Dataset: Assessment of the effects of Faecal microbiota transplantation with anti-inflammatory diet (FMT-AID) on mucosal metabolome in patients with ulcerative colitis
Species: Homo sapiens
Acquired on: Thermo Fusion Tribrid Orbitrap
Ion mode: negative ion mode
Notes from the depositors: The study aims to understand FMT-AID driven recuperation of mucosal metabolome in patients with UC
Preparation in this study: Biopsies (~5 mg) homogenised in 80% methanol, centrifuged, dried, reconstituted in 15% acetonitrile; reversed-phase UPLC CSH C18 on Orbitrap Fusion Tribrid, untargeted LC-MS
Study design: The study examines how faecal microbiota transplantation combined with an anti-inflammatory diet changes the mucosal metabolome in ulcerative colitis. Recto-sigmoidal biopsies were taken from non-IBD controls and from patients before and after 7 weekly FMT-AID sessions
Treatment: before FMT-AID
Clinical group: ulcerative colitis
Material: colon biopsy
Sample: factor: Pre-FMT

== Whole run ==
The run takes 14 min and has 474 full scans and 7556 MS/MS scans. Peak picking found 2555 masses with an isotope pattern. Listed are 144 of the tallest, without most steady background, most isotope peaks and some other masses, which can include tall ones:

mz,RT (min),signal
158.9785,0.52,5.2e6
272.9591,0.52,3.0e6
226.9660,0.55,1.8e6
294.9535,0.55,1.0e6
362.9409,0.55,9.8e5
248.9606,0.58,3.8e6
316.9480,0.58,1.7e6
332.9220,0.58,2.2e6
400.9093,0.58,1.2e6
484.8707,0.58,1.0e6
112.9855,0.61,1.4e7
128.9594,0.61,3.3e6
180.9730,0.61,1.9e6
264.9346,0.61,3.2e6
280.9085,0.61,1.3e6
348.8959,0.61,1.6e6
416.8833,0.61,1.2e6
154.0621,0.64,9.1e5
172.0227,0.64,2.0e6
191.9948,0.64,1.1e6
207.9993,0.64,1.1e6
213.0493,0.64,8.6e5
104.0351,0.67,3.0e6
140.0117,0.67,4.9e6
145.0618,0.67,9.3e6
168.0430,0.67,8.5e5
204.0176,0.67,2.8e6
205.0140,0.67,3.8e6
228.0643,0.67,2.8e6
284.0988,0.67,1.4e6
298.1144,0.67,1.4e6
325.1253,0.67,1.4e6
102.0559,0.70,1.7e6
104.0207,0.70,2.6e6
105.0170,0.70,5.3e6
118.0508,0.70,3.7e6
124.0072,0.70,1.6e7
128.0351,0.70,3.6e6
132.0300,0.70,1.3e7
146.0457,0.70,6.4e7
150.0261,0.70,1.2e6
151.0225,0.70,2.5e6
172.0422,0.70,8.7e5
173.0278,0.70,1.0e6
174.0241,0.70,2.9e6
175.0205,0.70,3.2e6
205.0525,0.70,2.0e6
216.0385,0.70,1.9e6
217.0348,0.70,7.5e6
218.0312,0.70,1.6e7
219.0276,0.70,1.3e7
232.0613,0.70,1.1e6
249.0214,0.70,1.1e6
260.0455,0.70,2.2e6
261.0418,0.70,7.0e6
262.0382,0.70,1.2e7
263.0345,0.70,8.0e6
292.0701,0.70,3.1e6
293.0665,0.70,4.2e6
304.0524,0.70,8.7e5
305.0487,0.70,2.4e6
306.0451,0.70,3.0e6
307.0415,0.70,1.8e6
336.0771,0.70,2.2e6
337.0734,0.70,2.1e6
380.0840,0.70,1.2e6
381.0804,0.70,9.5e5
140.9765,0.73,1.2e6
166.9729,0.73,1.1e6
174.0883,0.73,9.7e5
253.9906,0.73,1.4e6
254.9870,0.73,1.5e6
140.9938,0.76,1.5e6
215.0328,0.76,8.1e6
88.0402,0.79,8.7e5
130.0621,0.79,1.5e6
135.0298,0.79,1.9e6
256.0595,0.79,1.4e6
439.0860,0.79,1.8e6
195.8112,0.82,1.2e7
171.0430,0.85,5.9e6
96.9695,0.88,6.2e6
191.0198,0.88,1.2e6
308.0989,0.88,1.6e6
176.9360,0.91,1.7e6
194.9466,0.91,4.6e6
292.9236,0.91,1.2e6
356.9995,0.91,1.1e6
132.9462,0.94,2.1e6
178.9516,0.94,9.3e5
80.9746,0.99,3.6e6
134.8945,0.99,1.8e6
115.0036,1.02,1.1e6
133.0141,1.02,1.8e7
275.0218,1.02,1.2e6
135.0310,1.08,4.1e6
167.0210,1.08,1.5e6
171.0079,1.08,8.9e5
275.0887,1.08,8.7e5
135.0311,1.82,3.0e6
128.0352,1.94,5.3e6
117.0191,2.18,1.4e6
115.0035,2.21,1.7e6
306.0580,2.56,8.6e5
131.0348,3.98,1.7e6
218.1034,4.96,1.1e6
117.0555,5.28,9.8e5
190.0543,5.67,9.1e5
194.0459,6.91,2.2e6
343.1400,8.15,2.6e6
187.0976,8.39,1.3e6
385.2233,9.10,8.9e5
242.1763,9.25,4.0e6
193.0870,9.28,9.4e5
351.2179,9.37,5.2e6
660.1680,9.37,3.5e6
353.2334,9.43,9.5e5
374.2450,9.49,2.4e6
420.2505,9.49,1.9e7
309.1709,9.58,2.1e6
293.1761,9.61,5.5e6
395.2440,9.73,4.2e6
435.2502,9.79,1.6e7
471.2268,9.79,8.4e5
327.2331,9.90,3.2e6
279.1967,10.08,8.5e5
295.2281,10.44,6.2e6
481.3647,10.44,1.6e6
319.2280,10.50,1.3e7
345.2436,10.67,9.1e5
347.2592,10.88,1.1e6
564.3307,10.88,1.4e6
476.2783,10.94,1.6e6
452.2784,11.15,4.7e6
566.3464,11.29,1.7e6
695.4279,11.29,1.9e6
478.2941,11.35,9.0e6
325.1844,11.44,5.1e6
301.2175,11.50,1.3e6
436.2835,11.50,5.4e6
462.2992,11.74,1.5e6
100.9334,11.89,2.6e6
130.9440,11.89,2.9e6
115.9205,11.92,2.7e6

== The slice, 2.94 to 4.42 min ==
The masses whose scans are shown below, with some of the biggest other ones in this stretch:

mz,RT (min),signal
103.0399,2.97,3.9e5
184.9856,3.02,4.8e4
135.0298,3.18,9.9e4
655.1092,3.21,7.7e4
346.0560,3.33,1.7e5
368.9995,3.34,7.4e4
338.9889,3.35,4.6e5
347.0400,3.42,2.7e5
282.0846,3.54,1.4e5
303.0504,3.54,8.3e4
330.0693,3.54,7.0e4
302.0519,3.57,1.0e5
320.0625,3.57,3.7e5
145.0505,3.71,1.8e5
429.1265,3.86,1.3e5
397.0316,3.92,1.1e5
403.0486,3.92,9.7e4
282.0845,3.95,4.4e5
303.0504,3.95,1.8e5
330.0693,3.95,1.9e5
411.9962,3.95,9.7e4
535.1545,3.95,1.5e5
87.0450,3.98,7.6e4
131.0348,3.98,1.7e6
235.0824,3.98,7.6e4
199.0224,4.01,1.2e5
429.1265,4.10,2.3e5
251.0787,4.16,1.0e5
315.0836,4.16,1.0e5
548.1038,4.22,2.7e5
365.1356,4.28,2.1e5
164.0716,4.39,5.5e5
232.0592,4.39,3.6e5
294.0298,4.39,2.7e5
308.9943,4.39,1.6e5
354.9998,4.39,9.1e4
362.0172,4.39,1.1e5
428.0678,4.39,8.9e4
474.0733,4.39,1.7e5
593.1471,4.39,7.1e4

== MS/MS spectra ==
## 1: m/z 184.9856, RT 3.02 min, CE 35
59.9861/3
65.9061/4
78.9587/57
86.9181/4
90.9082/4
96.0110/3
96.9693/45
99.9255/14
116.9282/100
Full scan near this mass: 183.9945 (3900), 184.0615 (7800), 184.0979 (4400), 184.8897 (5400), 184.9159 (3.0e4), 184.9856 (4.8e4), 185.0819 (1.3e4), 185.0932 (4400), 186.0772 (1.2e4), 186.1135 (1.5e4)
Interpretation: Ion formula C3H6O7P-; adduct and structure open. Some main peaks are unassigned, so the spectrum may be mixed. The spectrum may be mixed.

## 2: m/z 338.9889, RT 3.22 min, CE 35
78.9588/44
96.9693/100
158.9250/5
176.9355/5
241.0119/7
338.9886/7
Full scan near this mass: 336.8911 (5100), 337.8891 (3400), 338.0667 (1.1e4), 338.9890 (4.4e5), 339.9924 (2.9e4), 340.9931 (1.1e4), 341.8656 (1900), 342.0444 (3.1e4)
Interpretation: C6H13O12P2-; most likely C6H14O12P2 as [M-H]-. No structure assigned. Likely class: Organooxygen compounds.
Fragment ions:
- 338.9886 precursor
- 241.0119 C6H10O8P- (H3PO4 lost)
- 96.9693 H2O4P-
- 78.9588 O3P-

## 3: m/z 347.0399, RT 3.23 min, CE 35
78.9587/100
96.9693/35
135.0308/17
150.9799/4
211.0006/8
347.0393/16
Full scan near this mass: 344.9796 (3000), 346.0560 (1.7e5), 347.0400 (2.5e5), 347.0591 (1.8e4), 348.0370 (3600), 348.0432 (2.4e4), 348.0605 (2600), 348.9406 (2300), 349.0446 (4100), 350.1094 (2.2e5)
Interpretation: Putatively Inosine-5'-monophosphate (C10H13N4O8P, [M-H]-): c12nc[nH]c(=O)c1ncn2C1OC(COP(=O)(O)O)C(O)C1O.
Fragment ions:
- 347.0393 precursor
- 211.0006 C5H8O7P-
- 150.9799 C3H4O5P-
- 135.0308 C5H3N4O-
- 96.9693 H2O4P- dihydrogen phosphate
- 78.9587 O3P- metaphosphate

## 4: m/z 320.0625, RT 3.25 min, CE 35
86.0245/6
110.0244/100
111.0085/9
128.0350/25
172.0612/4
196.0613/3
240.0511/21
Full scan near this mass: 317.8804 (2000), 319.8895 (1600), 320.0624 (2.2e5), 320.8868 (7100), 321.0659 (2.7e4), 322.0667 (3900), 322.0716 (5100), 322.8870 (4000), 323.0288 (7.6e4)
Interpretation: C11H14NO10-; most likely C11H15NO10 as [M-H]-. No structure assigned. Likely class: Carboxylic acids and derivatives.
Fragment ions:
- 240.0511 C10H10NO6- (CH4O4 lost)
- 128.0350 C5H6NO3-
- 111.0085 C5H3O3-
- 110.0244 C5H4NO2-
- 86.0245 C3H4NO2-
Ranked candidates for C11H15NO10 [M-H]-:
- O=C(O)CCC(NC(=O)CC(O)(CC(=O)O)C(=O)O)C(=O)O (0.47)
- O=C(O)CCC(NC(=O)C(O)(CC(=O)O)CC(=O)O)C(=O)O (0.30)
- something else (0.23)

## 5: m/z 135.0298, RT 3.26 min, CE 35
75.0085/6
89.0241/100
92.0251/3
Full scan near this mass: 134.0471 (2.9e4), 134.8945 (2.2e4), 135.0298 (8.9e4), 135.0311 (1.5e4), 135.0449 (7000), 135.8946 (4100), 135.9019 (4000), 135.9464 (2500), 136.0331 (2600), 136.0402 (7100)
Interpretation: Ion formula C4H7O5-; adduct and structure open.
Fragment ions:
- 89.0241 C3H5O3- (CH2O2 lost)
- 75.0085 C2H3O3- (C2H4O2 lost)

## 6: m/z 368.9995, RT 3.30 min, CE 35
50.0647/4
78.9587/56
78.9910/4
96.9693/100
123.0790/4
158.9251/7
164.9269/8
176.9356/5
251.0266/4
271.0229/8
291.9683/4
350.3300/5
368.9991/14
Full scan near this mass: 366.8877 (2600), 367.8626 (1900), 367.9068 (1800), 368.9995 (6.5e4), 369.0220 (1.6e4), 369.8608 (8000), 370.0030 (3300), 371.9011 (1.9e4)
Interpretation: C7H15O13P2-; most likely C7H16O13P2 as [M-H]-. No structure assigned. Likely class: Organooxygen compounds.
Fragment ions:
- 368.9991 precursor
- 271.0229 C7H12O9P- (H3PO4 lost)
- 96.9693 H2O4P-
- 78.9587 O3P-
Ranked candidates for C7H16O13P2 [M-H]-:
- sedoheptulose 1,7-bisphosphate, O=C(COP(=O)(O)O)C(O)C(O)C(O)C(O)COP(=O)(O)O (0.15)
- O=P(O)(O)OCC1OC(O)(COP(=O)(O)O)C(O)C(O)C1O (in silico) (0.09)
- O=C(CO)C(O)C(O)C(O)C(O)COP(=O)(O)OP(=O)(O)O (0.06)
- glycero-manno-heptose 1,7-bisphosphate, O=P(O)(O)OCC(O)C1OC(OP(=O)(O)O)C(O)C(O)C1O (0.04)
- something else (0.66)

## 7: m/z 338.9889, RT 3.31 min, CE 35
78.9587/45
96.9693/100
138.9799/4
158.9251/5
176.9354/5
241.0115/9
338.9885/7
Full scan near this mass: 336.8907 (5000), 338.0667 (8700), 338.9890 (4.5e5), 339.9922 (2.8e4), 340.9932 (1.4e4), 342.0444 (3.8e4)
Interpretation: C6H13O12P2-; most likely C6H14O12P2 as [M-H]-. No structure assigned. Likely class: Organooxygen compounds.
Fragment ions:
- 338.9885 precursor
- 241.0115 C6H10O8P- (H3PO4 lost)
- 138.9799 C2H4O5P-
- 96.9693 H2O4P-
- 78.9587 O3P-

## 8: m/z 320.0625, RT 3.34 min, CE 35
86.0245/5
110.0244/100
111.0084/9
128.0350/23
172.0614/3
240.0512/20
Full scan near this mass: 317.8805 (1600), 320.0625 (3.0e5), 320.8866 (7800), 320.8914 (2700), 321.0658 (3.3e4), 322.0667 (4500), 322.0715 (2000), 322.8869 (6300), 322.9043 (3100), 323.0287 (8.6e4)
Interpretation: C11H14NO10-; most likely C11H15NO10 as [M-H]-. No structure assigned.
Fragment ions:
- 240.0512 C10H10NO6- (CH4O4 lost)
- 128.0350 C5H6NO3-
- 111.0084 C5H3O3-
- 110.0244 C5H4NO2-
- 86.0245 C3H4NO2-
Ranked candidates for C11H15NO10 [M-H]-:
- O=C(O)CCC(NC(=O)CC(O)(CC(=O)O)C(=O)O)C(=O)O (0.47)
- O=C(O)CCC(NC(=O)C(O)(CC(=O)O)CC(=O)O)C(=O)O (0.30)
- something else (0.23)

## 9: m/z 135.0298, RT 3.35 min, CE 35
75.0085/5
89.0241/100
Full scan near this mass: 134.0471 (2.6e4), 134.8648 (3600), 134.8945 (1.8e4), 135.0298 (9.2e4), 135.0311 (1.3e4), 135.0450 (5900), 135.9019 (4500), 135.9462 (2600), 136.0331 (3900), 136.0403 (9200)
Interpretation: Ion formula C4H7O5-; adduct and structure open.
Fragment ions:
- 89.0241 C3H5O3- (CH2O2 lost)
- 75.0085 C2H3O3- (C2H4O2 lost)

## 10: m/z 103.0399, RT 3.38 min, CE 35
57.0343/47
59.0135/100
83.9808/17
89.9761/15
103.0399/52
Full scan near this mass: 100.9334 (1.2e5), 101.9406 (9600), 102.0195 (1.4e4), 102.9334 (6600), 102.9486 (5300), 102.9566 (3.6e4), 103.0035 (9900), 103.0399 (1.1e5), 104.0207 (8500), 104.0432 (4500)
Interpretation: Ion formula C4H7O3-; adduct and structure open.
Fragment ions:
- 103.0399 precursor
- 59.0135 C2H3O2- (C2H4O lost)
- 57.0343 C3H5O- (CH2O2 lost)

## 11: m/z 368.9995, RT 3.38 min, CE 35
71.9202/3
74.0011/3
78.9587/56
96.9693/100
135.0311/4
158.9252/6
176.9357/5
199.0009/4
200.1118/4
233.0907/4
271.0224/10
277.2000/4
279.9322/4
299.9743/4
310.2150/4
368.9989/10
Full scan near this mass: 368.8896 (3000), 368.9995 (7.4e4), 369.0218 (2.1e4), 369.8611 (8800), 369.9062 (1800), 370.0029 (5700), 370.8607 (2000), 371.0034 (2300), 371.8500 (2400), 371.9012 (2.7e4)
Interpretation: C7H15O13P2-; most likely C7H16O13P2 as [M-H]-. No structure assigned. Likely class: Organooxygen compounds.
Fragment ions:
- 368.9989 precursor
- 271.0224 C7H12O9P- (H3PO4 lost)
- 199.0009 C4H8O7P-
- 96.9693 H2O4P-
- 78.9587 O3P-
Ranked candidates for C7H16O13P2 [M-H]-:
- sedoheptulose 1,7-bisphosphate, O=C(COP(=O)(O)O)C(O)C(O)C(O)C(O)COP(=O)(O)O (0.15)
- O=P(O)(O)OCC1OC(O)(COP(=O)(O)O)C(O)C(O)C1O (in silico) (0.09)
- O=C(CO)C(O)C(O)C(O)C(O)COP(=O)(O)OP(=O)(O)O (0.06)
- glycero-manno-heptose 1,7-bisphosphate, O=P(O)(O)OCC(O)C1OC(OP(=O)(O)O)C(O)C(O)C1O (0.04)
- something else (0.66)

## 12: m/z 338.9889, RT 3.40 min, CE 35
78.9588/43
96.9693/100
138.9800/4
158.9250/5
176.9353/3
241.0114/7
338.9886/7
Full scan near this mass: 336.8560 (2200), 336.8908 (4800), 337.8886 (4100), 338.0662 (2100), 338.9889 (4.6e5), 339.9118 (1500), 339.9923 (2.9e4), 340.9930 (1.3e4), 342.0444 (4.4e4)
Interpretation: C6H13O12P2-; most likely C6H14O12P2 as [M-H]-. No structure assigned. Likely class: Organooxygen compounds.
Fragment ions:
- 338.9886 precursor
- 241.0114 C6H10O8P- (H3PO4 lost)
- 96.9693 H2O4P-
- 78.9588 O3P-

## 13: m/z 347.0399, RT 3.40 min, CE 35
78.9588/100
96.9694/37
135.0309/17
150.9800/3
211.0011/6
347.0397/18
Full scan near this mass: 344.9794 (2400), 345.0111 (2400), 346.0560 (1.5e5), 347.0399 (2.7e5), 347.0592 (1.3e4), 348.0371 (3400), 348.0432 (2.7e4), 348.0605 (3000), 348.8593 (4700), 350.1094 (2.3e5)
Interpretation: Neutral formula C10H13N4O8P ([M-H]-); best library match Inosine-5'-monophosphate, SMILES O=c1[nH]cnc2c1ncn2C1OC(COP(=O)(O)O)C(O)C1O. Belongs to Nucleosides, nucleotides, and analogues > Purine nucleotides.
Fragment ions:
- 347.0397 precursor
- 211.0011 C5H8O7P-
- 150.9800 C3H4O5P-
- 135.0309 C5H3N4O-
- 96.9694 H2O4P- dihydrogen phosphate
- 78.9588 O3P- metaphosphate

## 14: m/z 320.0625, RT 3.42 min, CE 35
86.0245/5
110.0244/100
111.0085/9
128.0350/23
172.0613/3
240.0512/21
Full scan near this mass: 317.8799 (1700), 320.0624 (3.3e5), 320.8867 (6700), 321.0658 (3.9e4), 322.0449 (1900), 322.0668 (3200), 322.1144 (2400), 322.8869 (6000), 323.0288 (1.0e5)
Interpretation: C11H14NO10-; most likely C11H15NO10 as [M-H]-. No structure assigned. Likely class: Carboxylic acids and derivatives.
Fragment ions:
- 240.0512 C10H10NO6- (CH4O4 lost)
- 128.0350 C5H6NO3-
- 111.0085 C5H3O3-
- 110.0244 C5H4NO2-
- 86.0245 C3H4NO2-
Ranked candidates for C11H15NO10 [M-H]-:
- O=C(O)CCC(NC(=O)CC(O)(CC(=O)O)C(=O)O)C(=O)O (0.47)
- O=C(O)CCC(NC(=O)C(O)(CC(=O)O)CC(=O)O)C(=O)O (0.30)
- something else (0.23)

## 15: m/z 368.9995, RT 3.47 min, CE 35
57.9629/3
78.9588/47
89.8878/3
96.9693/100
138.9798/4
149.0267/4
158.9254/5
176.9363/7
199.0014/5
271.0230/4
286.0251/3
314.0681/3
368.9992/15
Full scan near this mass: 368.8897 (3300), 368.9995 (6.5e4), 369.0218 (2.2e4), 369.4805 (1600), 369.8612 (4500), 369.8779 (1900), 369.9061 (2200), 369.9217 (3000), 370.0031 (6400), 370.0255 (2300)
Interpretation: C7H15O13P2-; most likely C7H16O13P2 as [M-H]-. No structure assigned. Likely class: Organooxygen compounds.
Fragment ions:
- 368.9992 precursor
- 199.0014 C4H8O7P-
- 138.9798 C2H4O5P-
- 96.9693 H2O4P-
- 78.9588 O3P-
Ranked candidates for C7H16O13P2 [M-H]-:
- sedoheptulose 1,7-bisphosphate, O=C(COP(=O)(O)O)C(O)C(O)C(O)C(O)COP(=O)(O)O (0.15)
- O=P(O)(O)OCC1OC(O)(COP(=O)(O)O)C(O)C(O)C1O (in silico) (0.09)
- O=C(CO)C(O)C(O)C(O)C(O)COP(=O)(O)OP(=O)(O)O (0.06)
- glycero-manno-heptose 1,7-bisphosphate, O=P(O)(O)OCC(O)C1OC(OP(=O)(O)O)C(O)C(O)C1O (0.04)
- something else (0.66)

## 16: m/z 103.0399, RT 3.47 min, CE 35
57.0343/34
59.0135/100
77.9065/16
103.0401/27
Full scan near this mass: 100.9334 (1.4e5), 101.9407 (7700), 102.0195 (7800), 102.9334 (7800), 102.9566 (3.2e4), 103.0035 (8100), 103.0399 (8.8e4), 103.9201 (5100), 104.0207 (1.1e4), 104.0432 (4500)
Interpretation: Ion formula C4H7O3-; adduct and structure open.
Fragment ions:
- 103.0401 precursor
- 59.0135 C2H3O2- (C2H4O lost)
- 57.0343 C3H5O- (CH2O2 lost)

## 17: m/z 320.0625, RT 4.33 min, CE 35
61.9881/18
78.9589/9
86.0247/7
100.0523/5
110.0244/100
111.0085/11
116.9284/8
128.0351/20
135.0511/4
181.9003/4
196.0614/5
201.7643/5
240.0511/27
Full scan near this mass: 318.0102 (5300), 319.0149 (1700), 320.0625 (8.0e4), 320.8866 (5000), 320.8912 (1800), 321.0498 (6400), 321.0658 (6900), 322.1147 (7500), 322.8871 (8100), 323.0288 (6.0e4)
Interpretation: Ion formula C11H14NO10-; adduct and structure open. Likely class: Carboxylic acids and derivatives.
Fragment ions:
- 240.0511 C10H10NO6- (CH4O4 lost)
- 196.0614 C9H10NO4-
- 128.0351 C5H6NO3-
- 111.0085 C5H3O3-
- 110.0244 C5H4NO2-
- 86.0247 C3H4NO2-

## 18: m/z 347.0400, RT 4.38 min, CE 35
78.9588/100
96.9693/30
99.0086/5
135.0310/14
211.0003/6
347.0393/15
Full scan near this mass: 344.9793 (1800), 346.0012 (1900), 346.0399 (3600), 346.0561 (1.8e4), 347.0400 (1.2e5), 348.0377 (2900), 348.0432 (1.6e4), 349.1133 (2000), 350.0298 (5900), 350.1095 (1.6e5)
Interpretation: C10H13N4O8P, seen as [M-H]-. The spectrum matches Inosine-5'-monophosphate, O(CC1OC(n2cnc3c(=O)[nH]cnc32)C(O)C1O)P(=O)(O)O (MSI level 2). Compound class: Nucleosides, nucleotides, and analogues / Purine nucleotides.
Fragment ions:
- 347.0393 precursor
- 211.0003 C5H8O7P-
- 135.0310 C5H3N4O-
- 96.9693 H2O4P- dihydrogen phosphate
- 78.9588 O3P- metaphosphate

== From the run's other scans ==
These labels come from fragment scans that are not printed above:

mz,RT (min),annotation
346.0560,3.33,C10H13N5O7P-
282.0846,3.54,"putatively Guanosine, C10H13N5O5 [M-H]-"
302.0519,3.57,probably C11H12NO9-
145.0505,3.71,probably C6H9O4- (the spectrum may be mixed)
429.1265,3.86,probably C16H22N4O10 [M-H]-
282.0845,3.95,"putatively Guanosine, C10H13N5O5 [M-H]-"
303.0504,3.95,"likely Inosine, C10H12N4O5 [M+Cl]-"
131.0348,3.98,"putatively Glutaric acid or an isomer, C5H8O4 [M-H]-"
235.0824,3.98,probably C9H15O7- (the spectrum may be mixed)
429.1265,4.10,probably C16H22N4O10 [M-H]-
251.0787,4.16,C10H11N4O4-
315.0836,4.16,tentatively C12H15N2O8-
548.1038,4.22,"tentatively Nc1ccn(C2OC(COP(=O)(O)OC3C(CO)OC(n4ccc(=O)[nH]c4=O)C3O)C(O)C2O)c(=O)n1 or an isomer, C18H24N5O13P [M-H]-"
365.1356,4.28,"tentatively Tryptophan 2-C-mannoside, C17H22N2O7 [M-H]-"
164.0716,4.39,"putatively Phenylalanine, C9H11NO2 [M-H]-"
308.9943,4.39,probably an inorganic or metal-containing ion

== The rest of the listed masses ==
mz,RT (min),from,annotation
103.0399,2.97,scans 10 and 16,C4H7O3-
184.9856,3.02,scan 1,probably C3H6O7P- (the spectrum may be mixed)
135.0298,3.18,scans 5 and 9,C4H7O5-
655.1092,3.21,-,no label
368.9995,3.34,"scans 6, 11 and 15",probably C7H16O13P2 [M-H]-
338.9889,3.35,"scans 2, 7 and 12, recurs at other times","probably C6H14O12P2 [M-H]- (perhaps background, or a peak's tail)"
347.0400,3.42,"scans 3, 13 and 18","putatively Inosine-5'-monophosphate, C10H13N4O8P [M-H]-"
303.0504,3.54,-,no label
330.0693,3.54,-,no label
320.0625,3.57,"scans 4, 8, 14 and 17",probably C11H15NO10 [M-H]-
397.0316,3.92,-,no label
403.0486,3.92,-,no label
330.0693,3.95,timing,probably [M+NO3]- of the molecule that gives 303.0504 (likely Inosine)
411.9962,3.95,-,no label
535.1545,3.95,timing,probably [2M-H]- of the molecule that gives 303.0504 (likely Inosine)
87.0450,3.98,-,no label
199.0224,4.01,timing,probably [M-H+HCOONa]- of the molecule that gives 131.0348 (putatively Glutaric acid or an isomer)
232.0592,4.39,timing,probably [M-H+HCOONa]- of the molecule that gives 164.0716 (putatively Phenylalanine)
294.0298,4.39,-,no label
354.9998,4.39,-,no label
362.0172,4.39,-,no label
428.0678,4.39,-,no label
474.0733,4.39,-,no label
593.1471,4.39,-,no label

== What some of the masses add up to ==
- At 3.95 min, 3 masses probably come from one molecule, likely Inosine (C10H12N4O5): 303.0504 [M+Cl]-, 330.0693 [M+NO3]- and 535.1545 [2M-H]-.
- At 3.98 min, 2 masses probably come from one molecule, putatively Glutaric acid or an isomer (C5H8O4): 131.0348 [M-H]- and 199.0224 [M-H+HCOONa]-.
- At 4.39 min, 2 masses probably come from one molecule, putatively Phenylalanine (C9H11NO2): 164.0716 [M-H]- and 232.0592 [M-H+HCOONa]-.